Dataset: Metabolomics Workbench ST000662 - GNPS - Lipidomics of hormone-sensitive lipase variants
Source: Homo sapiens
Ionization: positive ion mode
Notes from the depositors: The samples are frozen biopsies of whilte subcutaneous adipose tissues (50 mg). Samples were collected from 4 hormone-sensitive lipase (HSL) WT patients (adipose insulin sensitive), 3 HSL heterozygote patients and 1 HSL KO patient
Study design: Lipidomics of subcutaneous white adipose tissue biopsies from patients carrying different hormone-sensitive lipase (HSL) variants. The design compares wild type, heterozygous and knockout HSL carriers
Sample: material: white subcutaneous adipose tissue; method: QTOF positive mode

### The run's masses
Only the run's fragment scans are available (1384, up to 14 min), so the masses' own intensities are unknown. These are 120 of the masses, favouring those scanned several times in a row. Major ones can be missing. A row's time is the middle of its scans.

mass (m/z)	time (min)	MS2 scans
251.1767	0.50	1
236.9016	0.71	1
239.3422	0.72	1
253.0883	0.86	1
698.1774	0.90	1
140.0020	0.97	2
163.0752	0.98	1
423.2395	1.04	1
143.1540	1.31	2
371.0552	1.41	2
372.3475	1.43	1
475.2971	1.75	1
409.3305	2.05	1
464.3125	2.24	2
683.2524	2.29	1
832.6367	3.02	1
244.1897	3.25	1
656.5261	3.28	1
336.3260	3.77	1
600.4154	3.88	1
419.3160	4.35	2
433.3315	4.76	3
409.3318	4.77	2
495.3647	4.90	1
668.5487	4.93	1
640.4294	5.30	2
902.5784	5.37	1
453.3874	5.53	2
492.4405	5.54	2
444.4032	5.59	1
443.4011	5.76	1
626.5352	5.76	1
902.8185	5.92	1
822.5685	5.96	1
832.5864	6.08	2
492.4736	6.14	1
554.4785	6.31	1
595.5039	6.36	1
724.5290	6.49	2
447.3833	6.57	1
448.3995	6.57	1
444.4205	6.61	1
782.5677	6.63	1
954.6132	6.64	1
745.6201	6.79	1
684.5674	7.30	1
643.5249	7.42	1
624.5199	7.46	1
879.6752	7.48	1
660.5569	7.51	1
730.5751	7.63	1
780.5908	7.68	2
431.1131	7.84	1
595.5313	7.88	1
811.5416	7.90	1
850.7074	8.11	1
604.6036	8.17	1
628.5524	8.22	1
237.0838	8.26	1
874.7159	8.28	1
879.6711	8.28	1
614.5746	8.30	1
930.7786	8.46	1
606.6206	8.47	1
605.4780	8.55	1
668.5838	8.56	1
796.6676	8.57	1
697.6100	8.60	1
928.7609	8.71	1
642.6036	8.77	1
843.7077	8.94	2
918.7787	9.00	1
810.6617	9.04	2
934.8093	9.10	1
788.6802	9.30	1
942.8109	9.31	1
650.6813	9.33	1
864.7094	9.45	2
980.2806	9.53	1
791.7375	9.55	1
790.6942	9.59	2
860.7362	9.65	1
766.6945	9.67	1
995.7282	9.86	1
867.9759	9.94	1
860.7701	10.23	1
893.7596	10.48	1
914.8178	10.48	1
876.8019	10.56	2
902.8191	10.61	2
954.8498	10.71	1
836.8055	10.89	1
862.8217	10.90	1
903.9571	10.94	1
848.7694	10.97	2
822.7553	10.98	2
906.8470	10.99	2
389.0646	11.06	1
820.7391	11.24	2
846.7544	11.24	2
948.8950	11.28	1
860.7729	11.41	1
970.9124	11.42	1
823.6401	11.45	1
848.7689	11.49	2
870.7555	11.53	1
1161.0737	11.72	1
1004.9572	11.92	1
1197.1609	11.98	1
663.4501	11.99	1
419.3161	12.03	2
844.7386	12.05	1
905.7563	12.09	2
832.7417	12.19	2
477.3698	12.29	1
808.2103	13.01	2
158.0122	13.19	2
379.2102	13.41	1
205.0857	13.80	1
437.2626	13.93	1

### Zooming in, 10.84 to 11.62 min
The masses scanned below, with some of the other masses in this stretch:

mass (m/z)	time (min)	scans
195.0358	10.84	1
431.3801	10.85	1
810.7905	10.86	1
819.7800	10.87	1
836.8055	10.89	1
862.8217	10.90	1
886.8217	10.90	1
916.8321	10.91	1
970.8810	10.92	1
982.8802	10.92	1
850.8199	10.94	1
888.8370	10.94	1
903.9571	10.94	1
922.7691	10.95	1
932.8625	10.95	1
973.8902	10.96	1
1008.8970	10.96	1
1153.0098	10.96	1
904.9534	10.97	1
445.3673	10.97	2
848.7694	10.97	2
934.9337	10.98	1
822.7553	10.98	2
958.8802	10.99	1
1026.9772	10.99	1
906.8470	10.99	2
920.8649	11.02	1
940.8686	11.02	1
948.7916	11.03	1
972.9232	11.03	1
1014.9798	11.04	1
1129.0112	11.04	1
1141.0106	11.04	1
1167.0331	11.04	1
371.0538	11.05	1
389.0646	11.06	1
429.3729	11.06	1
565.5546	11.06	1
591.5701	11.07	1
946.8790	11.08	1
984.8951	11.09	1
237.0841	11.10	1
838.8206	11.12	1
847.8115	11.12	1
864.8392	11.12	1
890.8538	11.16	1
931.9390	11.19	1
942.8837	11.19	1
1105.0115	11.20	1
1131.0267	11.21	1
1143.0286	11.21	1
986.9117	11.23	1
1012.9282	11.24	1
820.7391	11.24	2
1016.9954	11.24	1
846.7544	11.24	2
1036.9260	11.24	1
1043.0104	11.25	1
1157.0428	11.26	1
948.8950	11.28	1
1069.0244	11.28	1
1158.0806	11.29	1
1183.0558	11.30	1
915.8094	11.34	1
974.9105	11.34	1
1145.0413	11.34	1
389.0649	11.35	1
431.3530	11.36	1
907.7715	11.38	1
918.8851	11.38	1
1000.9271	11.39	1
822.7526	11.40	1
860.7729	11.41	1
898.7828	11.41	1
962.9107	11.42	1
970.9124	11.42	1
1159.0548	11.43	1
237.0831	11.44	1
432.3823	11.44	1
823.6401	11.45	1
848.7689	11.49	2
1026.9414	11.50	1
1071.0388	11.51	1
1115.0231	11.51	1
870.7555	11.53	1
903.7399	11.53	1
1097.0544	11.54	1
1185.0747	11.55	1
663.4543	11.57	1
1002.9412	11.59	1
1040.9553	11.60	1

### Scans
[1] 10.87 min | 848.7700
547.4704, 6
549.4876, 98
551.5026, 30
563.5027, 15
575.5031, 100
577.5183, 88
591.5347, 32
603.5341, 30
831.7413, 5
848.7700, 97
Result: triacylglycerol; TG 50:2; C53H98O6; [M+NH4]+.
Fragment ions: 848.7700: precursor | 831.7413: C53H99O6+ (NH3 lost) | 603.5341: C39H71O4+ | 591.5347: C38H71O4+ | 577.5183: C37H69O4+ | 575.5031: C37H67O4+ | 563.5027: C36H67O4+ | 551.5026: C35H67O4+ | 549.4876: C35H65O4+ | 547.4704: C35H63O4+

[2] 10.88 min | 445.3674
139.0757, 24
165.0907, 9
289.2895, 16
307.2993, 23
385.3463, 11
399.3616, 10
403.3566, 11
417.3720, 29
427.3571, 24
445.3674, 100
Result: Ion formula C29H49O3+; adduct and structure open.
Fragment ions: 445.3674: precursor | 427.3571: C29H47O2+ (H2O lost) | 417.3720: C28H49O2+ (CO lost) | 403.3566: C27H47O2+ (C2H2O lost) | 399.3616: C28H47O+ (CH2O2 lost) | 385.3463: C27H45O+ (C2H4O2 lost) | 307.2993: C21H39O+ | 289.2895: C21H37+ | 165.0907: C10H13O2+ | 139.0757: C8H11O2+

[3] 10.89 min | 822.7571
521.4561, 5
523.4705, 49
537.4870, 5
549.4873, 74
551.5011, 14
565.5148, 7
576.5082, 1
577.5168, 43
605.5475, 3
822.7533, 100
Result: [M+NH4]+ of TG 48:1, C51H96O6 (rule-based lipid annotation).
Fragment ions: 822.7533: precursor | 605.5475: C39H73O4+ | 577.5168: C37H69O4+ | 551.5011: C35H67O4+ | 549.4873: C35H65O4+ | 537.4870: C34H65O4+ | 523.4705: C33H63O4+ | 521.4561: C33H61O4+

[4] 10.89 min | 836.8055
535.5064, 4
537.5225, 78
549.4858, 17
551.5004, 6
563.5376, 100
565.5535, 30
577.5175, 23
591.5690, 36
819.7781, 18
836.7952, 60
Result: Ion formula probably C53H106NO5+.
Fragment ions: 819.7781: C53H103O5+ (NH3 lost) | 591.5690: C39H75O3+ | 565.5535: C37H73O3+ | 563.5376: C37H71O3+ | 551.5004: C35H67O4+ | 537.5225: C35H69O3+

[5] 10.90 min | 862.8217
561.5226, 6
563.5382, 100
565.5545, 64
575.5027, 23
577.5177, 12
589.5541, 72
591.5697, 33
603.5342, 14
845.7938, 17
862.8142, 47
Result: Tentative: TG O-52:2 (C55H104O5, [M+NH4]+). Sum composition; the individual chains are not resolved.
Fragment ions: 862.8142: precursor | 589.5541: C39H73O3+ | 577.5177: C37H69O4+ | 565.5545: C37H73O3+ | 563.5382: C37H71O3+ | 561.5226: C37H69O3+

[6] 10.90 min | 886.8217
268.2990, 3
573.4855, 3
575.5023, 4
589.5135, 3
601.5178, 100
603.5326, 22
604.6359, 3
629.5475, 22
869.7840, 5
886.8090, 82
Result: Likely formula C57H104O5 ([M+NH4]+, ion C57H108NO5+).
Fragment ions: 629.5475: C41H73O4+ | 603.5326: C39H71O4+ | 601.5178: C39H69O4+

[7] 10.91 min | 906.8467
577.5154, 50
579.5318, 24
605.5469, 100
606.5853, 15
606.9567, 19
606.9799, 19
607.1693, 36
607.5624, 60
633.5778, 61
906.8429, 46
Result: Level 3: TG 54:1 | C57H108O6 | [M+NH4]+.
Fragment ions: 906.8429: precursor | 633.5778: C41H77O4+ | 607.5624: C39H75O4+ | 606.5853: C39H76NO3+ | 605.5469: C39H73O4+ | 579.5318: C37H71O4+ | 577.5154: C37H69O4+

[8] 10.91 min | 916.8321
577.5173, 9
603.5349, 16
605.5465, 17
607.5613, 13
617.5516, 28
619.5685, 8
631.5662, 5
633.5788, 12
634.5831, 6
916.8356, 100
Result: [M+NH4]+ of TG 55:3, C58H106O6 (rule-based lipid annotation).
Fragment ions: 916.8356: precursor | 633.5788: C41H77O4+ | 631.5662: C41H75O4+ | 619.5685: C40H75O4+ | 617.5516: C40H73O4+ | 605.5465: C39H73O4+ | 603.5349: C39H71O4+ | 577.5173: C37H69O4+

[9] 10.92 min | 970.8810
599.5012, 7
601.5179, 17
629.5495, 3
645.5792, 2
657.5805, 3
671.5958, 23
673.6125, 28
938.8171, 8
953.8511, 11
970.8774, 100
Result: Lipid: TG 59:4 (C62H112O6, [M+NH4]+).
Fragment ions: 970.8774: precursor | 953.8511: C62H113O6+ (NH3 lost) | 673.6125: C44H81O4+ | 671.5958: C44H79O4+ | 657.5805: C43H77O4+ | 645.5792: C42H77O4+ | 629.5495: C41H73O4+ | 601.5179: C39H69O4+ | 599.5012: C39H67O4+

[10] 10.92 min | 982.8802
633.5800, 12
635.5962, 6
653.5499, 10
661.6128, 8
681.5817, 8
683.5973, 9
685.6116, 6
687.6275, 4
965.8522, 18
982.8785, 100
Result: Lipid: TG 60:5 (C63H112O6, [M+NH4]+).
Fragment ions: 982.8785: precursor | 965.8522: C63H113O6+ (NH3 lost) | 687.6275: C45H83O4+ | 685.6116: C45H81O4+ | 683.5973: C45H79O4+ | 681.5817: C45H77O4+ | 661.6128: C43H81O4+ | 653.5499: C43H73O4+ | 635.5962: C41H79O4+ | 633.5800: C41H77O4+

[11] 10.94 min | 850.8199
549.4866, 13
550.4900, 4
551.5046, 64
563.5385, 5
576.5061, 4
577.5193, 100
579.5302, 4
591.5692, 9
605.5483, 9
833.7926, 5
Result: Ion formula probably C54H108NO5+.

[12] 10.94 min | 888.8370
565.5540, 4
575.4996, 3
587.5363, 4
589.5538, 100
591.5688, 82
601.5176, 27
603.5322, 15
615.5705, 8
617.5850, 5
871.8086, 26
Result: Ion formula probably C57H110NO5+.
Fragment ions: 871.8086: C57H107O5+ (NH3 lost) | 617.5850: C41H77O3+ | 615.5705: C41H75O3+ | 603.5322: C39H71O4+ | 591.5688: C39H75O3+ | 589.5538: C39H73O3+ | 565.5540: C37H73O3+

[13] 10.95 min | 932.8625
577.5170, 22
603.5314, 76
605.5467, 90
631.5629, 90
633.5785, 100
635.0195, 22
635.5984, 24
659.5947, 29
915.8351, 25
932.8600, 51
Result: [M+NH4]+ of TG 56:2, C59H110O6 (rule-based lipid annotation).
Fragment ions: 932.8600: precursor | 915.8351: C59H111O6+ (NH3 lost) | 659.5947: C43H79O4+ | 635.5984: C41H79O4+ | 633.5785: C41H77O4+ | 631.5629: C41H75O4+ | 605.5467: C39H73O4+ | 603.5314: C39H71O4+ | 577.5170: C37H69O4+

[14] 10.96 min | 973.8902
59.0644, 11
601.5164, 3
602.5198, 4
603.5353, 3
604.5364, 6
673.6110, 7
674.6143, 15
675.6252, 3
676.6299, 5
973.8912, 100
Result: Ion formula C61H117N2O6+; adduct and structure open. Another ion of the same compound would help confirm this.

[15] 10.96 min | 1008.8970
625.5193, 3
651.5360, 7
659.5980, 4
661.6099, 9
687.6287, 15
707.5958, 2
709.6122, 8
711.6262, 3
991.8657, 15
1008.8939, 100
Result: Level 3: TG 62:6 | C65H114O6 | [M+NH4]+.
Fragment ions: 1008.8939: precursor | 991.8657: C65H115O6+ (NH3 lost) | 711.6262: C47H83O4+ | 709.6122: C47H81O4+ | 707.5958: C47H79O4+ | 687.6287: C45H83O4+ | 661.6099: C43H81O4+ | 659.5980: C43H79O4+ | 651.5360: C43H71O4+ | 625.5193: C41H69O4+

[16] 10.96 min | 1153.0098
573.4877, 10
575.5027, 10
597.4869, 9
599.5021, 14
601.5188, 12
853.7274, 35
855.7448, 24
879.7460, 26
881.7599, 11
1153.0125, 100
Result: Likely formula C73H130O8 ([M+NH4]+, ion C73H134NO8+).
Fragment ions: 1153.0125: precursor | 881.7599: C57H101O6+ | 879.7460: C57H99O6+ | 855.7448: C55H99O6+ | 853.7274: C55H97O6+

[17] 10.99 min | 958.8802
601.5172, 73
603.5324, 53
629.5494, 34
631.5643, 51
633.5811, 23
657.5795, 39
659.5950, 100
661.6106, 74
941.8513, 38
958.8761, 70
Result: [M+NH4]+ of TG 58:3, C61H112O6 (rule-based lipid annotation). Sum composition; the individual chains are not resolved.
Fragment ions: 958.8761: precursor | 941.8513: C61H113O6+ (NH3 lost) | 661.6106: C43H81O4+ | 659.5950: C43H79O4+ | 657.5795: C43H77O4+ | 633.5811: C41H77O4+ | 631.5643: C41H75O4+ | 629.5494: C41H73O4+ | 603.5324: C39H71O4+ | 601.5172: C39H69O4+

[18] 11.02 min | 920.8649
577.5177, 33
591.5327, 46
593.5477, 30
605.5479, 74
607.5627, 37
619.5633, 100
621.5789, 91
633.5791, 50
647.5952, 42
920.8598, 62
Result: [M+NH4]+ of TG 55:1, C58H110O6 (rule-based lipid annotation).
Fragment ions: 920.8598: precursor | 647.5952: C42H79O4+ | 633.5791: C41H77O4+ | 621.5789: C40H77O4+ | 619.5633: C40H75O4+ | 607.5627: C39H75O4+ | 605.5479: C39H73O4+ | 593.5477: C38H73O4+ | 591.5327: C38H71O4+ | 577.5177: C37H69O4+

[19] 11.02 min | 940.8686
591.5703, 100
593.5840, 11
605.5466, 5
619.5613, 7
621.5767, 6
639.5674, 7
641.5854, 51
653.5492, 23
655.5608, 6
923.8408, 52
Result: Ion formula probably C61H114NO5+.
Fragment ions: 923.8408: C61H111O5+ (NH3 lost) | 641.5854: C43H77O3+ | 639.5674: C43H75O3+ | 605.5466: C39H73O4+ | 593.5840: C39H77O3+ | 591.5703: C39H75O3+

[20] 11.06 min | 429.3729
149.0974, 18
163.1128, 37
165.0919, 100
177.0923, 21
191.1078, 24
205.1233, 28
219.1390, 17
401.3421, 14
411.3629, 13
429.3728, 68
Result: Ion formula C29H49O2+; adduct and structure open.
Fragment ions: 429.3728: precursor | 411.3629: C29H47O+ (H2O lost) | 401.3421: C27H45O2+ (C2H4 lost) | 219.1390: C14H19O2+ | 205.1233: C13H17O2+ | 191.1078: C12H15O2+ | 177.0923: C11H13O2+ | 165.0919: C10H13O2+ | 163.1128: C11H15O+ | 149.0974: C10H13O+

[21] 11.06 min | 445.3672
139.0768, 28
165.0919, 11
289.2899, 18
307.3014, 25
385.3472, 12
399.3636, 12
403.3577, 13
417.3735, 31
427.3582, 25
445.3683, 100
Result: Ion formula C29H49O3+; adduct and structure open.
Fragment ions: 445.3683: precursor | 427.3582: C29H47O2+ (H2O lost) | 417.3735: C28H49O2+ (CO lost) | 403.3577: C27H47O2+ (C2H2O lost) | 399.3636: C28H47O+ (CH2O2 lost) | 385.3472: C27H45O+ (C2H4O2 lost) | 307.3014: C21H39O+ | 289.2899: C21H37+ | 165.0919: C10H13O2+

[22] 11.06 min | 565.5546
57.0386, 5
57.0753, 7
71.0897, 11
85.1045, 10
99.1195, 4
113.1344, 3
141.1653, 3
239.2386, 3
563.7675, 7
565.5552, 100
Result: No formula scored well. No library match.

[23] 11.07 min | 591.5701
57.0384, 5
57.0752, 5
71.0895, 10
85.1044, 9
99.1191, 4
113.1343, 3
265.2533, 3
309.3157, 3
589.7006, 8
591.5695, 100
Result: No formula scored well. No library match.

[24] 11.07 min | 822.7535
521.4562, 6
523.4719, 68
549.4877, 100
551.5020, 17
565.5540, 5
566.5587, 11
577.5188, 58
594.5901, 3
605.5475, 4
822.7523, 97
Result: Lipid: TG 48:1 (C51H96O6, [M+NH4]+).
Fragment ions: 822.7523: precursor | 605.5475: C39H73O4+ | 577.5188: C37H69O4+ | 565.5540: C37H73O3+ | 551.5020: C35H67O4+ | 549.4877: C35H65O4+ | 523.4719: C33H63O4+ | 521.4562: C33H61O4+

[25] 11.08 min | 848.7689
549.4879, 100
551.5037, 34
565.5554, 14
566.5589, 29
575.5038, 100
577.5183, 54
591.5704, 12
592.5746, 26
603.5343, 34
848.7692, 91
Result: Level 3: TG 50:2 | C53H98O6 | [M+NH4]+. Sum composition; the individual chains are not resolved.
Fragment ions: 848.7692: precursor | 603.5343: C39H71O4+ | 591.5704: C39H75O3+ | 577.5183: C37H69O4+ | 575.5038: C37H67O4+ | 565.5554: C37H73O3+ | 551.5037: C35H67O4+ | 549.4879: C35H65O4+

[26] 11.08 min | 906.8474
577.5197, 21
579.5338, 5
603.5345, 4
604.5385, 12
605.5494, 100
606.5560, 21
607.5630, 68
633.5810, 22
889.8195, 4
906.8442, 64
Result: Lipid: TG 54:1 (C57H108O6, [M+NH4]+). Only the total of carbons and double bonds is known.
Fragment ions: 906.8442: precursor | 633.5810: C41H77O4+ | 607.5630: C39H75O4+ | 605.5494: C39H73O4+ | 579.5338: C37H71O4+ | 577.5197: C37H69O4+

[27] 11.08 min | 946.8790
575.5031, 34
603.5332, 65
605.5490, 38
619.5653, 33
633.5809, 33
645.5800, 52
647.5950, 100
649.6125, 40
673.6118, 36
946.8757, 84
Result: [M+NH4]+ of TG 57:2, C60H112O6 (rule-based lipid annotation). Sum composition; the individual chains are not resolved.
Fragment ions: 946.8757: precursor | 673.6118: C44H81O4+ | 649.6125: C42H81O4+ | 647.5950: C42H79O4+ | 645.5800: C42H77O4+ | 633.5809: C41H77O4+ | 619.5653: C40H75O4+ | 605.5490: C39H73O4+ | 603.5332: C39H71O4+ | 575.5031: C37H67O4+

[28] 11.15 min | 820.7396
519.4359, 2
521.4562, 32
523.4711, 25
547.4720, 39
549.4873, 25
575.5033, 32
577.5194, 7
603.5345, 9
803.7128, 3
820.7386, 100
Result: Level 3: TG 48:2 | C51H94O6 | [M+NH4]+.
Fragment ions: 820.7386: precursor | 803.7128: C51H95O6+ (NH3 lost) | 603.5345: C39H71O4+ | 577.5194: C37H69O4+ | 575.5033: C37H67O4+ | 549.4873: C35H65O4+ | 547.4720: C35H63O4+ | 523.4711: C33H63O4+ | 521.4562: C33H61O4+

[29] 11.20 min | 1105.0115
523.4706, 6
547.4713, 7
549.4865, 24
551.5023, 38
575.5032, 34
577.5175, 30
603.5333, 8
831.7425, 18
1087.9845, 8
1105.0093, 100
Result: Ion formula C69H134NO8+; adduct and structure open. Some main peaks are unassigned, so the spectrum may be mixed.

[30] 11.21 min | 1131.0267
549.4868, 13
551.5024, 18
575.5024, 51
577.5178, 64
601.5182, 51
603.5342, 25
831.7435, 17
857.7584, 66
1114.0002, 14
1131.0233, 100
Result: Likely formula C71H132O8 ([M+NH4]+, ion C71H136NO8+). Some main peaks are unassigned, so the spectrum may be mixed.

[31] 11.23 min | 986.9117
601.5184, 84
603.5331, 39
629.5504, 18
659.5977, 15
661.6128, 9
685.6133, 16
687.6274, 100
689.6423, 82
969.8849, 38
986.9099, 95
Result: Level 3: TG 60:3 | C63H116O6 | [M+NH4]+.
Fragment ions: 986.9099: precursor | 969.8849: C63H117O6+ (NH3 lost) | 689.6423: C45H85O4+ | 687.6274: C45H83O4+ | 685.6133: C45H81O4+ | 661.6128: C43H81O4+ | 659.5977: C43H79O4+ | 629.5504: C41H73O4+ | 603.5331: C39H71O4+ | 601.5184: C39H69O4+

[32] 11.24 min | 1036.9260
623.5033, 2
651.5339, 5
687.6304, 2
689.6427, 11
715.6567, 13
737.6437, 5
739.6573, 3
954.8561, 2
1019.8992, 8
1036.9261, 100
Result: Likely formula C67H118O6 ([M+NH4]+, ion C67H122NO6+). Likely class: Glycerolipids.
Fragment ions: 1036.9261: precursor | 1019.8992: C67H119O6+ (NH3 lost) | 954.8561: C61H112NO6+ (C6H10 lost) | 739.6573: C49H87O4+ | 737.6437: C49H85O4+ | 715.6567: C47H87O4+ | 689.6427: C45H85O4+ | 687.6304: C45H83O4+ | 651.5339: C43H71O4+ | 623.5033: C41H67O4+

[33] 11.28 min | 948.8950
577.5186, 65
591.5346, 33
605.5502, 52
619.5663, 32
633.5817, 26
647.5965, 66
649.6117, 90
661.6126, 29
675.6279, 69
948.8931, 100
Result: Lipid: TG 57:1 (C60H114O6, [M+NH4]+).
Fragment ions: 948.8931: precursor | 675.6279: C44H83O4+ | 661.6126: C43H81O4+ | 649.6117: C42H81O4+ | 647.5965: C42H79O4+ | 633.5817: C41H77O4+ | 619.5663: C40H75O4+ | 605.5502: C39H73O4+ | 591.5346: C38H71O4+ | 577.5186: C37H69O4+

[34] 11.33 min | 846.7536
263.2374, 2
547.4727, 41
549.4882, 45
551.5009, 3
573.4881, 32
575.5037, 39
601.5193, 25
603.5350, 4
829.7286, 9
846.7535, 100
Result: Level 3: TG 50:3 | C53H96O6 | [M+NH4]+.
Fragment ions: 846.7535: precursor | 829.7286: C53H97O6+ (NH3 lost) | 603.5350: C39H71O4+ | 601.5193: C39H69O4+ | 575.5037: C37H67O4+ | 573.4881: C37H65O4+ | 551.5009: C35H67O4+ | 549.4882: C35H65O4+ | 547.4727: C35H63O4+

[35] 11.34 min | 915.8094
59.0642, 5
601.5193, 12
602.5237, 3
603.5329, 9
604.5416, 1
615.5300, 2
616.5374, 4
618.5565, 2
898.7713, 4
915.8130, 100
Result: Ion formula probably C57H107N2O6+. Another ion of the same compound would help confirm this.
Fragment ions: 915.8130: precursor | 615.5300: C35H71N2O6+

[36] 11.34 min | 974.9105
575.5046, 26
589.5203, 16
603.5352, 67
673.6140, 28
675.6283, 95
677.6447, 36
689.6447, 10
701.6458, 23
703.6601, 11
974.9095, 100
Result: Lipid: TG 59:2 (C62H116O6, [M+NH4]+).
Fragment ions: 974.9095: precursor | 703.6601: C46H87O4+ | 701.6458: C46H85O4+ | 689.6447: C45H85O4+ | 677.6447: C44H85O4+ | 675.6283: C44H83O4+ | 673.6140: C44H81O4+ | 603.5352: C39H71O4+ | 589.5203: C38H69O4+ | 575.5046: C37H67O4+

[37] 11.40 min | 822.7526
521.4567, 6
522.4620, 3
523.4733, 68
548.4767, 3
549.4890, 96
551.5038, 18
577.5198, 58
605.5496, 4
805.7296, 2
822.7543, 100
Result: Level 3: TG 48:1 | C51H96O6 | [M+NH4]+.
Fragment ions: 822.7543: precursor | 605.5496: C39H73O4+ | 577.5198: C37H69O4+ | 551.5038: C35H67O4+ | 549.4890: C35H65O4+ | 523.4733: C33H63O4+ | 521.4567: C33H61O4+

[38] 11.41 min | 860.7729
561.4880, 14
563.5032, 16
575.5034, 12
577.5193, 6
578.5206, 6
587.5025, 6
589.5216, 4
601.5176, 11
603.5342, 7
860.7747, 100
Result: Lipid: TG 51:3 (C54H98O6, [M+NH4]+).
Fragment ions: 860.7747: precursor | 603.5342: C39H71O4+ | 601.5176: C39H69O4+ | 589.5216: C38H69O4+ | 587.5025: C38H67O4+ | 577.5193: C37H69O4+ | 575.5034: C37H67O4+ | 563.5032: C36H67O4+ | 561.4880: C36H65O4+

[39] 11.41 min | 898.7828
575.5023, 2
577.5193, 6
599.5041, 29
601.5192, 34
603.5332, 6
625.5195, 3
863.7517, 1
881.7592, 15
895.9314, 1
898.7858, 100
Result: triacylglycerol; TG 54:5; C57H100O6; [M+NH4]+. Sum composition; the individual chains are not resolved.
Fragment ions: 898.7858: precursor | 881.7592: C57H101O6+ (NH3 lost) | 863.7517: C57H99O5+ (H2O + NH3 lost) | 625.5195: C41H69O4+ | 603.5332: C39H71O4+ | 601.5192: C39H69O4+ | 599.5041: C39H67O4+ | 577.5193: C37H69O4+ | 575.5023: C37H67O4+

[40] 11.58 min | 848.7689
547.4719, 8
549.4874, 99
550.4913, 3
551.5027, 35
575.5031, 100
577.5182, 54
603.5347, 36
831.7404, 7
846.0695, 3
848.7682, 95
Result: triacylglycerol; TG 50:2; C53H98O6; [M+NH4]+. Only the total of carbons and double bonds is known.
Fragment ions: 848.7682: precursor | 831.7404: C53H99O6+ (NH3 lost) | 603.5347: C39H71O4+ | 577.5182: C37H69O4+ | 575.5031: C37H67O4+ | 551.5027: C35H67O4+ | 549.4874: C35H65O4+ | 547.4719: C35H63O4+

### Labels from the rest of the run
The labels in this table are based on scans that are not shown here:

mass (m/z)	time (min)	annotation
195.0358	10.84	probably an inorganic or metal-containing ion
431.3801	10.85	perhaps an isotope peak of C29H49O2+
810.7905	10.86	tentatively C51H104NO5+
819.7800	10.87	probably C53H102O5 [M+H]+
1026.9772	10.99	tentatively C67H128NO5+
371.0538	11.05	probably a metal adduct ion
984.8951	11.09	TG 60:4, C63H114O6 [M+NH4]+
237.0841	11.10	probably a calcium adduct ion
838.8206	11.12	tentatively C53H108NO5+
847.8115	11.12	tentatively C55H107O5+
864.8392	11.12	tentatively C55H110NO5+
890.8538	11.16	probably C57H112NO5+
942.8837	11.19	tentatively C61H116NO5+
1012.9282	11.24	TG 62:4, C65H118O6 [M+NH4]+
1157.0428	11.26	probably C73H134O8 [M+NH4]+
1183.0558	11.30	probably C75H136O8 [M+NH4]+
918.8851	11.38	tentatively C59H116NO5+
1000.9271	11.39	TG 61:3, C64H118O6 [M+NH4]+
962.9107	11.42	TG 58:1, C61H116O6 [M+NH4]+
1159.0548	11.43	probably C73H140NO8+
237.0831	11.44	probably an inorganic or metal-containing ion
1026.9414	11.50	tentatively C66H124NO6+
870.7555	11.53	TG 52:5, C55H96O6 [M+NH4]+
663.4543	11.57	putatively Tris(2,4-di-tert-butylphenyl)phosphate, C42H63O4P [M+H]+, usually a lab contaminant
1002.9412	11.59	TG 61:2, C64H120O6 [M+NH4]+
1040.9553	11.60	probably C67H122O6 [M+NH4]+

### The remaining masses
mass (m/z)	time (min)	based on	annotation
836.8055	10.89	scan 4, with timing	probably [M+NH4]+ of the molecule that gives 819.7800 (C53H102O5)
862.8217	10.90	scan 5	tentatively TG O-52:2 or an isomer, C55H104O5 [M+NH4]+
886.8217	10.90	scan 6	probably C57H104O5 [M+NH4]+
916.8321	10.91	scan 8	TG 55:3, C58H106O6 [M+NH4]+
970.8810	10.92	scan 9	TG 59:4, C62H112O6 [M+NH4]+
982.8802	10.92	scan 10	TG 60:5, C63H112O6 [M+NH4]+
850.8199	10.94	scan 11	tentatively C54H108NO5+
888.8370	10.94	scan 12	tentatively C57H110NO5+
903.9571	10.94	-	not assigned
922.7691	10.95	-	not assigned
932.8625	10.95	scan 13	TG 56:2, C59H110O6 [M+NH4]+
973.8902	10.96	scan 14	probably C61H117N2O6+
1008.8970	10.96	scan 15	TG 62:6, C65H114O6 [M+NH4]+
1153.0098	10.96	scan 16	probably C73H130O8 [M+NH4]+
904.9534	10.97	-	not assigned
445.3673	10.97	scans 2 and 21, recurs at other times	C29H49O3+ (perhaps background, or a peak's tail)
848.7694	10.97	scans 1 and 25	TG 50:2, C53H98O6 [M+NH4]+
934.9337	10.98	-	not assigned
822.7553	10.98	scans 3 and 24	TG 48:1, C51H96O6 [M+NH4]+
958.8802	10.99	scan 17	TG 58:3, C61H112O6 [M+NH4]+
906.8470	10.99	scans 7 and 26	TG 54:1, C57H108O6 [M+NH4]+
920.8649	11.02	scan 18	TG 55:1, C58H110O6 [M+NH4]+
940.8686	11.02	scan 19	tentatively C61H114NO5+
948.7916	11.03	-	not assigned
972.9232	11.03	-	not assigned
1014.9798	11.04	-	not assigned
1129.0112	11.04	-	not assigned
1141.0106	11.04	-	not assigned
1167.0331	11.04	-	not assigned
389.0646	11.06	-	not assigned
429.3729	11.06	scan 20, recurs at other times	C29H49O2+ (perhaps background, or a peak's tail)
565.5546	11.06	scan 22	not assigned
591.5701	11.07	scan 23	not assigned
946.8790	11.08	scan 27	TG 57:2, C60H112O6 [M+NH4]+
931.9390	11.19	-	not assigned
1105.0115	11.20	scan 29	probably C69H134NO8+ (the spectrum may be mixed)
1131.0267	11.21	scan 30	probably C71H132O8 [M+NH4]+ (the spectrum may be mixed)
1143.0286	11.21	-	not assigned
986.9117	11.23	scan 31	TG 60:3, C63H116O6 [M+NH4]+
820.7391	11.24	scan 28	TG 48:2, C51H94O6 [M+NH4]+
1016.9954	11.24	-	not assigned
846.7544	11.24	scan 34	TG 50:3, C53H96O6 [M+NH4]+
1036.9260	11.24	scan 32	probably C67H118O6 [M+NH4]+
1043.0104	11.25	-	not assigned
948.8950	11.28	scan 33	TG 57:1, C60H114O6 [M+NH4]+
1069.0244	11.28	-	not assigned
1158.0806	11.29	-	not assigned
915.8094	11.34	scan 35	tentatively C57H107N2O6+
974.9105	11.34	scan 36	TG 59:2, C62H116O6 [M+NH4]+
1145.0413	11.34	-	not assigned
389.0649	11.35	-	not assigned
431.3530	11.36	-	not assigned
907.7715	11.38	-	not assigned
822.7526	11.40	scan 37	TG 48:1, C51H96O6 [M+NH4]+
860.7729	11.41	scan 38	TG 51:3, C54H98O6 [M+NH4]+
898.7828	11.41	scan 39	TG 54:5, C57H100O6 [M+NH4]+
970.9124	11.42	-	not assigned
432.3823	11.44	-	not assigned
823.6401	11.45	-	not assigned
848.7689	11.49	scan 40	TG 50:2, C53H98O6 [M+NH4]+
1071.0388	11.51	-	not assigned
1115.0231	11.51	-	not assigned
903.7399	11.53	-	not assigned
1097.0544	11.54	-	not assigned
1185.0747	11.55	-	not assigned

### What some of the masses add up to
- At 10.87 min, 2 masses probably come from one molecule, C53H102O5: 819.7800 [M+H]+ and 836.8055 [M+NH4]+.